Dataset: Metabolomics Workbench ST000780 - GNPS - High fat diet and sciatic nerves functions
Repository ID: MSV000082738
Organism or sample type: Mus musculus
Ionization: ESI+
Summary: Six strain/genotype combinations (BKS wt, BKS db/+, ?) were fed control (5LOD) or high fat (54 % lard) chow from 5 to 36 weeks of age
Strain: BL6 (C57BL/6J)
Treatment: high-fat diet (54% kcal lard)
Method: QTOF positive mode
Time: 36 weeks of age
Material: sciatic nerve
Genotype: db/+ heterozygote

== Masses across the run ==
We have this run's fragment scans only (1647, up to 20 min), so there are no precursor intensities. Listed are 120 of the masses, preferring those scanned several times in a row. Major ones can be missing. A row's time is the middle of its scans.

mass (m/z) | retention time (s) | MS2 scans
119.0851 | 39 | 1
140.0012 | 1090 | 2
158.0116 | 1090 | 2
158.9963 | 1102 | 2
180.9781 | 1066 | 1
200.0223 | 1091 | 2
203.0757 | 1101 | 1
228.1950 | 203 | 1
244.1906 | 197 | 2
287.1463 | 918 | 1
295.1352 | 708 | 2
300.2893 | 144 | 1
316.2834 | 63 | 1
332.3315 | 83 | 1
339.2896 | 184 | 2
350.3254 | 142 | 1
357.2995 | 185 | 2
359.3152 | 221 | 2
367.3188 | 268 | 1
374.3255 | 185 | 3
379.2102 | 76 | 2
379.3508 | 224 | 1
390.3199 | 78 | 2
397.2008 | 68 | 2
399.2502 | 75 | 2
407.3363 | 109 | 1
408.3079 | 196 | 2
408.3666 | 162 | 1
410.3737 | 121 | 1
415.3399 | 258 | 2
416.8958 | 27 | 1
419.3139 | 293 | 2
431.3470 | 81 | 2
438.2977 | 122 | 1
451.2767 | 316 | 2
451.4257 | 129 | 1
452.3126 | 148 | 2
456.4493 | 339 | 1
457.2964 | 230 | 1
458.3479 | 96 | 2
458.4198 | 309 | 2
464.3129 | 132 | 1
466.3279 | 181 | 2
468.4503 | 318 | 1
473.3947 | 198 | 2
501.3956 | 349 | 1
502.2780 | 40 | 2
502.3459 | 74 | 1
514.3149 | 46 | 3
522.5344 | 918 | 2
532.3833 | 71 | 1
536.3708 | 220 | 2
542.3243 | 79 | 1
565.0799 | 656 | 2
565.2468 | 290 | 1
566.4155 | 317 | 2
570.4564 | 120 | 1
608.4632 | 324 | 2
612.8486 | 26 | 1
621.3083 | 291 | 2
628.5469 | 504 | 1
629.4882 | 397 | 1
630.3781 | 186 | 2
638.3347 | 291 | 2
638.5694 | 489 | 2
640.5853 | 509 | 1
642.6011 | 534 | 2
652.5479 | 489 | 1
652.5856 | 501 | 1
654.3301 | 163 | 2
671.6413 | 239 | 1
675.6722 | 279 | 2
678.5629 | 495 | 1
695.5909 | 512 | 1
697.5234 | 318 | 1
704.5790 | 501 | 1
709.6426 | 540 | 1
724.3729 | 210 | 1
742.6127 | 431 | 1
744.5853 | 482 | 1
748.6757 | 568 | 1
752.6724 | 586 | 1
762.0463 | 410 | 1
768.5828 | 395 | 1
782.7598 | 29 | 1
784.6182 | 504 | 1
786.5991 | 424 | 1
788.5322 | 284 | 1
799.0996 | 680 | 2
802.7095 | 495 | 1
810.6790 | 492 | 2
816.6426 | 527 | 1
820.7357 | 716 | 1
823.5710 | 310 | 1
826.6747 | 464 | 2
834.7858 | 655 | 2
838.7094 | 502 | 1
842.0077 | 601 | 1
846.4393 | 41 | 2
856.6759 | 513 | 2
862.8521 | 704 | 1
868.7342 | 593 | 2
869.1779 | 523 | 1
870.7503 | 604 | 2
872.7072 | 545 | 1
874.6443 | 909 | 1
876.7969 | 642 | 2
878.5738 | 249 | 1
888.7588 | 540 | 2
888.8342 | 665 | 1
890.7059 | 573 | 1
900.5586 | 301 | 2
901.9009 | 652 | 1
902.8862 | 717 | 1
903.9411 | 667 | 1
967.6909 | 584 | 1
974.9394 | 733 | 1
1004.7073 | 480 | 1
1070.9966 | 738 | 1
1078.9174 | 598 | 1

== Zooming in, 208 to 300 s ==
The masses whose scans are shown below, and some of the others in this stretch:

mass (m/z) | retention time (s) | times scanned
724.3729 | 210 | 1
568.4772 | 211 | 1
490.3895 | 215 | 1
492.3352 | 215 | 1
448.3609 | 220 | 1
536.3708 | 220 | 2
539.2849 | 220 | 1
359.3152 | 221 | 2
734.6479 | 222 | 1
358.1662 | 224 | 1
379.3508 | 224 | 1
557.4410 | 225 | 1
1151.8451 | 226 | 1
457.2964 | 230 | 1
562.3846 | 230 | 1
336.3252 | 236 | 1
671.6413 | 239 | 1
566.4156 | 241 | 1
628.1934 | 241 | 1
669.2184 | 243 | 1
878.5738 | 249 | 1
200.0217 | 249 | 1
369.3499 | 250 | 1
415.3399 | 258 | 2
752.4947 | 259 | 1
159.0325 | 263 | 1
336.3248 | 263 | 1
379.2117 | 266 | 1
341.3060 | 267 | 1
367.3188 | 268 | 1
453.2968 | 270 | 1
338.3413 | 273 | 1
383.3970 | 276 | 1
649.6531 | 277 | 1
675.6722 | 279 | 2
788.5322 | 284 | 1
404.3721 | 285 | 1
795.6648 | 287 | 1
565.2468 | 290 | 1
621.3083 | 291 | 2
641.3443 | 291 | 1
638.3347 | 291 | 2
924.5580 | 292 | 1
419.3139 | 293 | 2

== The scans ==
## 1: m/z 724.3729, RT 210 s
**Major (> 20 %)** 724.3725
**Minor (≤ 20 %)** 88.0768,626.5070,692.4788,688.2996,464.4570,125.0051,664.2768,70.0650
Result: Small ions: 88.0768 C4H10NO+, 70.0650 C4H8N+.

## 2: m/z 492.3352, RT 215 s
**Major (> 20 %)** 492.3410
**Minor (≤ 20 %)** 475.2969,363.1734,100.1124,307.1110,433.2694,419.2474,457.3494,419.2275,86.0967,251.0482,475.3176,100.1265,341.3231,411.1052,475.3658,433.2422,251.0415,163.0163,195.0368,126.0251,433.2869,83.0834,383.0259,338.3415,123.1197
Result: Small ions: 100.1124 C6H14N+, 86.0967 C5H12N+. Possible markers: 86.0967 (leucine or isoleucine immonium).

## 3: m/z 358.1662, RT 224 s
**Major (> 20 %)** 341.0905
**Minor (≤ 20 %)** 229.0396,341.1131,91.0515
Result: Best ion formula, uncertain: C18H21FN5O2+. Much of the strong signal is not assigned to this ion.

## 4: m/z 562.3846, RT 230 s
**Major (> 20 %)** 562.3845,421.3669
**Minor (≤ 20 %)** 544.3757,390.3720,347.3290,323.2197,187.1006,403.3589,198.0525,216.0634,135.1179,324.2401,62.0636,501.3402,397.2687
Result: Fragments are those of a lysophosphatidylethanolamine. Mass fits LPE 24:2, C29H56NO7P, as [M+H]+.
Peaks: 562.3845: C29H57NO7P+ (precursor); 544.3757: C29H55NO6P+ (loss of H2O); 421.3669: C27H49O3+; 390.3720: C26H48NO+; 347.3290: C24H43O+

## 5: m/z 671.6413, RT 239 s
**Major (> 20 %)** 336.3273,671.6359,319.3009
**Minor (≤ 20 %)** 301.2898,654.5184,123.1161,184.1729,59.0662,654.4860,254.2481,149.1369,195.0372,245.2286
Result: Ion formula C44H83N2O2+; adduct and structure open. Estimated probability 0.98.
Peaks: 336.3273: C22H42NO+; 319.3009: C22H39O+; 301.2898: C22H37+; 123.1161: C9H15+

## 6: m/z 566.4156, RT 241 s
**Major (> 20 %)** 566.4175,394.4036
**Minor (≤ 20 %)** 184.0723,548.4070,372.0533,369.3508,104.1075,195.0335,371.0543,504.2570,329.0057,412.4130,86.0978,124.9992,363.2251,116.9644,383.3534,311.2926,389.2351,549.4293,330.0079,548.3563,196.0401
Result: Fragments are those of a lysophosphatidylcholine. Mass fits LPC 21:0, C29H60NO7P, as [M+H]+. The spectrum gives chain length, not branching or attachment site.
Peaks: 566.4175: C29H61NO7P+ (precursor); 548.4070: C29H59NO6P+ (loss of H2O); 412.4130: C26H54NO2+; 394.4036: C26H52NO+; 369.3508: C27H45+; 104.1075: C5H14NO+

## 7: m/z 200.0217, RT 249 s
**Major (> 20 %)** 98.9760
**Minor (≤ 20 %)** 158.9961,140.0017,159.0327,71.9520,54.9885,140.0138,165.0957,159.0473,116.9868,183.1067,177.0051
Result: Probably not a sample metabolite as such: calcium adduct ion, CaC6H10NO4+. Estimated probability 0.80.

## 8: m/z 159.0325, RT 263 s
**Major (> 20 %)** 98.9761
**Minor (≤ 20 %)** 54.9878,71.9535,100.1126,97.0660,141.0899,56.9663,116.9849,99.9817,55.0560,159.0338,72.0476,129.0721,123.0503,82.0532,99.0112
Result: Reads as inorganic or metal-containing ion. Estimated probability 0.80.

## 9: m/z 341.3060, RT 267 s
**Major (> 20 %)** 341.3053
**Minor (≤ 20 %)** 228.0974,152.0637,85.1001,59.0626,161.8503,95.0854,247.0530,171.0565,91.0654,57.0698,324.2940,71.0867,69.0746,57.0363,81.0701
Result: Small ions: 95.0854 C7H11+, 81.0701 C6H9+, 71.0867 C5H11+, 57.0698 C4H9+.

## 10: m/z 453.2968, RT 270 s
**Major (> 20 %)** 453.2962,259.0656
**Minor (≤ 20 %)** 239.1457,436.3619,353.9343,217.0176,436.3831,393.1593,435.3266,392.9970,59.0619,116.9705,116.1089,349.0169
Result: Best ion formula, uncertain: C24H46KO5+. This ion alone may not settle the call.

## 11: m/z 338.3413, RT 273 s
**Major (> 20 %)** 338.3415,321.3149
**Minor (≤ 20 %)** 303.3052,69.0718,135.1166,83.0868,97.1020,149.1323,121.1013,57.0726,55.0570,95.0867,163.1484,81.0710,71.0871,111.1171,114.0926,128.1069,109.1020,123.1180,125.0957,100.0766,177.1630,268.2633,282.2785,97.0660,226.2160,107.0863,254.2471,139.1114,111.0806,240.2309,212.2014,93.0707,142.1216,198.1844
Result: C22H43NO, seen as [M+H]+: FA 22:1 amide. Class: fatty acid amide.
Peaks: 338.3415: C22H44NO+ (precursor); 321.3149: C22H41O+ (loss of NH3); 303.3052: C22H39+ (loss of H2O + NH3); 254.2471: C16H32NO+ (loss of C6H12); 240.2309: C15H30NO+ (loss of C7H14); 226.2160: C14H28NO+; 212.2014: C13H26NO+; 198.1844: C12H24NO+; 177.1630: C13H21+; 163.1484: C12H19+; 149.1323: C11H17+; 139.1114: C9H15O+; 135.1166: C10H15+; 128.1069: C7H14NO+; 125.0957: C8H13O+; 123.1180: C9H15+; 121.1013: C9H13+; 114.0926: C6H12NO+; 111.1171: C8H15+; 111.0806: C7H11O+; 109.1020: C8H13+; 107.0863: C8H11+; 100.0766: C5H10NO+; 97.1020: C7H13+; 97.0660: C6H9O+; 95.0867: C7H11+; 93.0707: C7H9+; 83.0868: C6H11+; 81.0710: C6H9+

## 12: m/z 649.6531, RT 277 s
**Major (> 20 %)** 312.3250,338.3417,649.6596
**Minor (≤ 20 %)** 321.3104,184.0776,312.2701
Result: Best ion formula, uncertain: C42H85N2O2+. Estimated probability 0.62.
Peaks: 649.6596: C42H85N2O2+ (precursor); 338.3417: C22H44NO+; 312.3250: C20H42NO+

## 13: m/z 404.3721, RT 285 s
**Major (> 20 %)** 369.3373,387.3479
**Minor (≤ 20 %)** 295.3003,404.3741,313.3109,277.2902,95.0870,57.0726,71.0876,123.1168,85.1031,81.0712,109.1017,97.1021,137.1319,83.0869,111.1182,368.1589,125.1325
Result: Tentatively the lipid MG 20:0 (C23H46O4, [M+NH4]+). Estimated probability 0.52.
Peaks: 404.3741: C23H50NO4+ (precursor); 387.3479: C23H47O4+ (loss of NH3); 369.3373: C23H45O3+ (loss of H2O + NH3); 313.3109: C20H41O2+ (loss of C3H9NO2); 295.3003: C20H39O+

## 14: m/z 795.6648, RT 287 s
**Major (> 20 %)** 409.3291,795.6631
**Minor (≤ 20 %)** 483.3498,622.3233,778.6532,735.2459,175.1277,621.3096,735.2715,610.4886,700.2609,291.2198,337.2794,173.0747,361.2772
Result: Elutes with scan 13, and together they fit one molecule, C23H46O4, as [M+NH4]+ there and [2M+Na]+ here. That would make the ion C46H92NaO8+.

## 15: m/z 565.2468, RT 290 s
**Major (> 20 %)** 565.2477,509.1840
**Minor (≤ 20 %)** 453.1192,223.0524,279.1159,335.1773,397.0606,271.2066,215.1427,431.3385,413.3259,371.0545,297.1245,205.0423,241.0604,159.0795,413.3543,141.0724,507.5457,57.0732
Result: Best ion formula, uncertain: C29H43O7P2+. Estimated probability 0.58.
Peaks: 565.2477: C29H43O7P2+ (precursor); 509.1840: C25H35O7P2+ (loss of C4H8); 397.0606: C17H19O7P2+; 271.2066: C19H27O+; 223.0524: C11H12O3P+; 215.1427: C15H19O+

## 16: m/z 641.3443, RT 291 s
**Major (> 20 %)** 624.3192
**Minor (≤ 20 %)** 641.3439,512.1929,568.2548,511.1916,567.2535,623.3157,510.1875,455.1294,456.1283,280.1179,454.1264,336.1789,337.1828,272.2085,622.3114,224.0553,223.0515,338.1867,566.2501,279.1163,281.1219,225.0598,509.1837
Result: Precursor loses NH3 to 624.3192. Tentative formulas, best first: C35H49N2O9+, score 0.10.

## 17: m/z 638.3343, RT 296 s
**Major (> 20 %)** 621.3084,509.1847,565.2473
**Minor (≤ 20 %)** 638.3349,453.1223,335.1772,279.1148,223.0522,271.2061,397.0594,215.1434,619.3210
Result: Best ion formula, uncertain: C33H54NO7P2+. Estimated probability 0.59.
Possible structures for C33H50O7P2 [M+NH4]+ (probability): CC(C)(C)c1ccc(OP2OCC3(CO2)COP(=O)(Oc2ccc(C(C)(C)C)cc2C(C)(C)C)OC3)c(C(C)(C)C)c1 0.39; not listed 0.61
Peaks: 638.3349: C33H54NO7P2+ (precursor); 621.3084: C33H51O7P2+ (loss of NH3); 565.2473: C29H43O7P2+ (loss of C4H11N); 509.1847: C25H35O7P2+; 453.1223: C21H27O7P2+; 279.1148: C15H20O3P+; 223.0522: C11H12O3P+

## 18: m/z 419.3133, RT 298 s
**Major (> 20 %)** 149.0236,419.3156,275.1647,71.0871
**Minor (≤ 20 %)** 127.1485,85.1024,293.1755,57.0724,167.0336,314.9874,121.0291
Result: [M+H]+ of C26H42O4; probably Diisononyl phthalate, CC(C)CCCCCCOC(=O)c1ccccc1C(=O)OCCCCCCC(C)C or a near isomer. Estimated probability 0.76. Class: Benzene and substituted derivatives.
Peaks: 419.3156: C26H43O4+ (precursor); 293.1755: C17H25O4+; 275.1647: C17H23O3+; 149.0236: C8H5O3+; 127.1485: C9H19+; 85.1024: C6H13+

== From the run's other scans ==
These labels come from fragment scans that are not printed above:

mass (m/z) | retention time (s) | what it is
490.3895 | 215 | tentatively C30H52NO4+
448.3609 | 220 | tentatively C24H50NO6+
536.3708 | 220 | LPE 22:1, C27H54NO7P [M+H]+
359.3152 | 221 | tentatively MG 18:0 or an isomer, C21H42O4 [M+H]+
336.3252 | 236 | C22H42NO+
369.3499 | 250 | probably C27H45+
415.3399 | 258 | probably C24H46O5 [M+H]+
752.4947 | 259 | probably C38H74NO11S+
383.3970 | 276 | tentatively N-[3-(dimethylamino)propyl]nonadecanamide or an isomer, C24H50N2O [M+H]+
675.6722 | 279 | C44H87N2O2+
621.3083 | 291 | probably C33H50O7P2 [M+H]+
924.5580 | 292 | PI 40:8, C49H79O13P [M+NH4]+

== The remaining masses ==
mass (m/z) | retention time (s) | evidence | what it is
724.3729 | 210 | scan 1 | unknown
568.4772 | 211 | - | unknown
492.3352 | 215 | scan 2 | unknown
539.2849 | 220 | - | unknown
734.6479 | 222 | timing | probably [2M+NH4]+ of the molecule that gives 359.3152 (tentatively MG 18:0 or an isomer)
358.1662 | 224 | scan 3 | tentatively C18H21FN5O2+ (the spectrum may be mixed)
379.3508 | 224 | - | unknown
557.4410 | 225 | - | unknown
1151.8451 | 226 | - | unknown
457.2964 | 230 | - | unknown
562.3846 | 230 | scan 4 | LPE 24:2, C29H56NO7P [M+H]+
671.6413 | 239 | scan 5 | C44H83N2O2+
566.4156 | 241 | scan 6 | LPC 21:0, C29H60NO7P [M+H]+
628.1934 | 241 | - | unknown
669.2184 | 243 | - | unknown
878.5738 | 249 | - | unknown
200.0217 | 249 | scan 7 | probably a calcium adduct ion
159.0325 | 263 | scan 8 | probably an inorganic or metal-containing ion
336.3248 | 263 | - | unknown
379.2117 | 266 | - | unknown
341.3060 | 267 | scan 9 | unknown
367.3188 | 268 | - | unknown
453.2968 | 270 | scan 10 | tentatively C24H46KO5+
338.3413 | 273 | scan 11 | putatively FA 22:1 amide, C22H43NO [M+H]+, usually a lab contaminant
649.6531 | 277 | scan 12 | tentatively C42H85N2O2+
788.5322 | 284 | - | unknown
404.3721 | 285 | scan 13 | tentatively MG 20:0, C23H46O4 [M+NH4]+
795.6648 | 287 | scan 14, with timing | probably [2M+Na]+ of the molecule that gives 404.3721 (tentatively MG 20:0)
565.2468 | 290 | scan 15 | tentatively C29H43O7P2+
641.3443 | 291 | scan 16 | unknown
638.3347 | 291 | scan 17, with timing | probably [M+NH4]+ of the molecule that gives 621.3083 (C33H50O7P2)
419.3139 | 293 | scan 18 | likely Diisononyl phthalate or an isomer, C26H42O4 [M+H]+, usually a lab contaminant

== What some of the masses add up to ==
- At 221 s, 2 masses probably come from one molecule, tentatively MG 18:0 or an isomer (C21H42O4): 359.3152 [M+H]+ and 734.6479 [2M+NH4]+.
- At 285 s, 2 masses probably come from one molecule, tentatively MG 20:0 (C23H46O4): 404.3721 [M+NH4]+ and 795.6648 [2M+Na]+.
- At 291 s, 2 masses probably come from one molecule, C33H50O7P2: 621.3083 [M+H]+ and 638.3347 [M+NH4]+.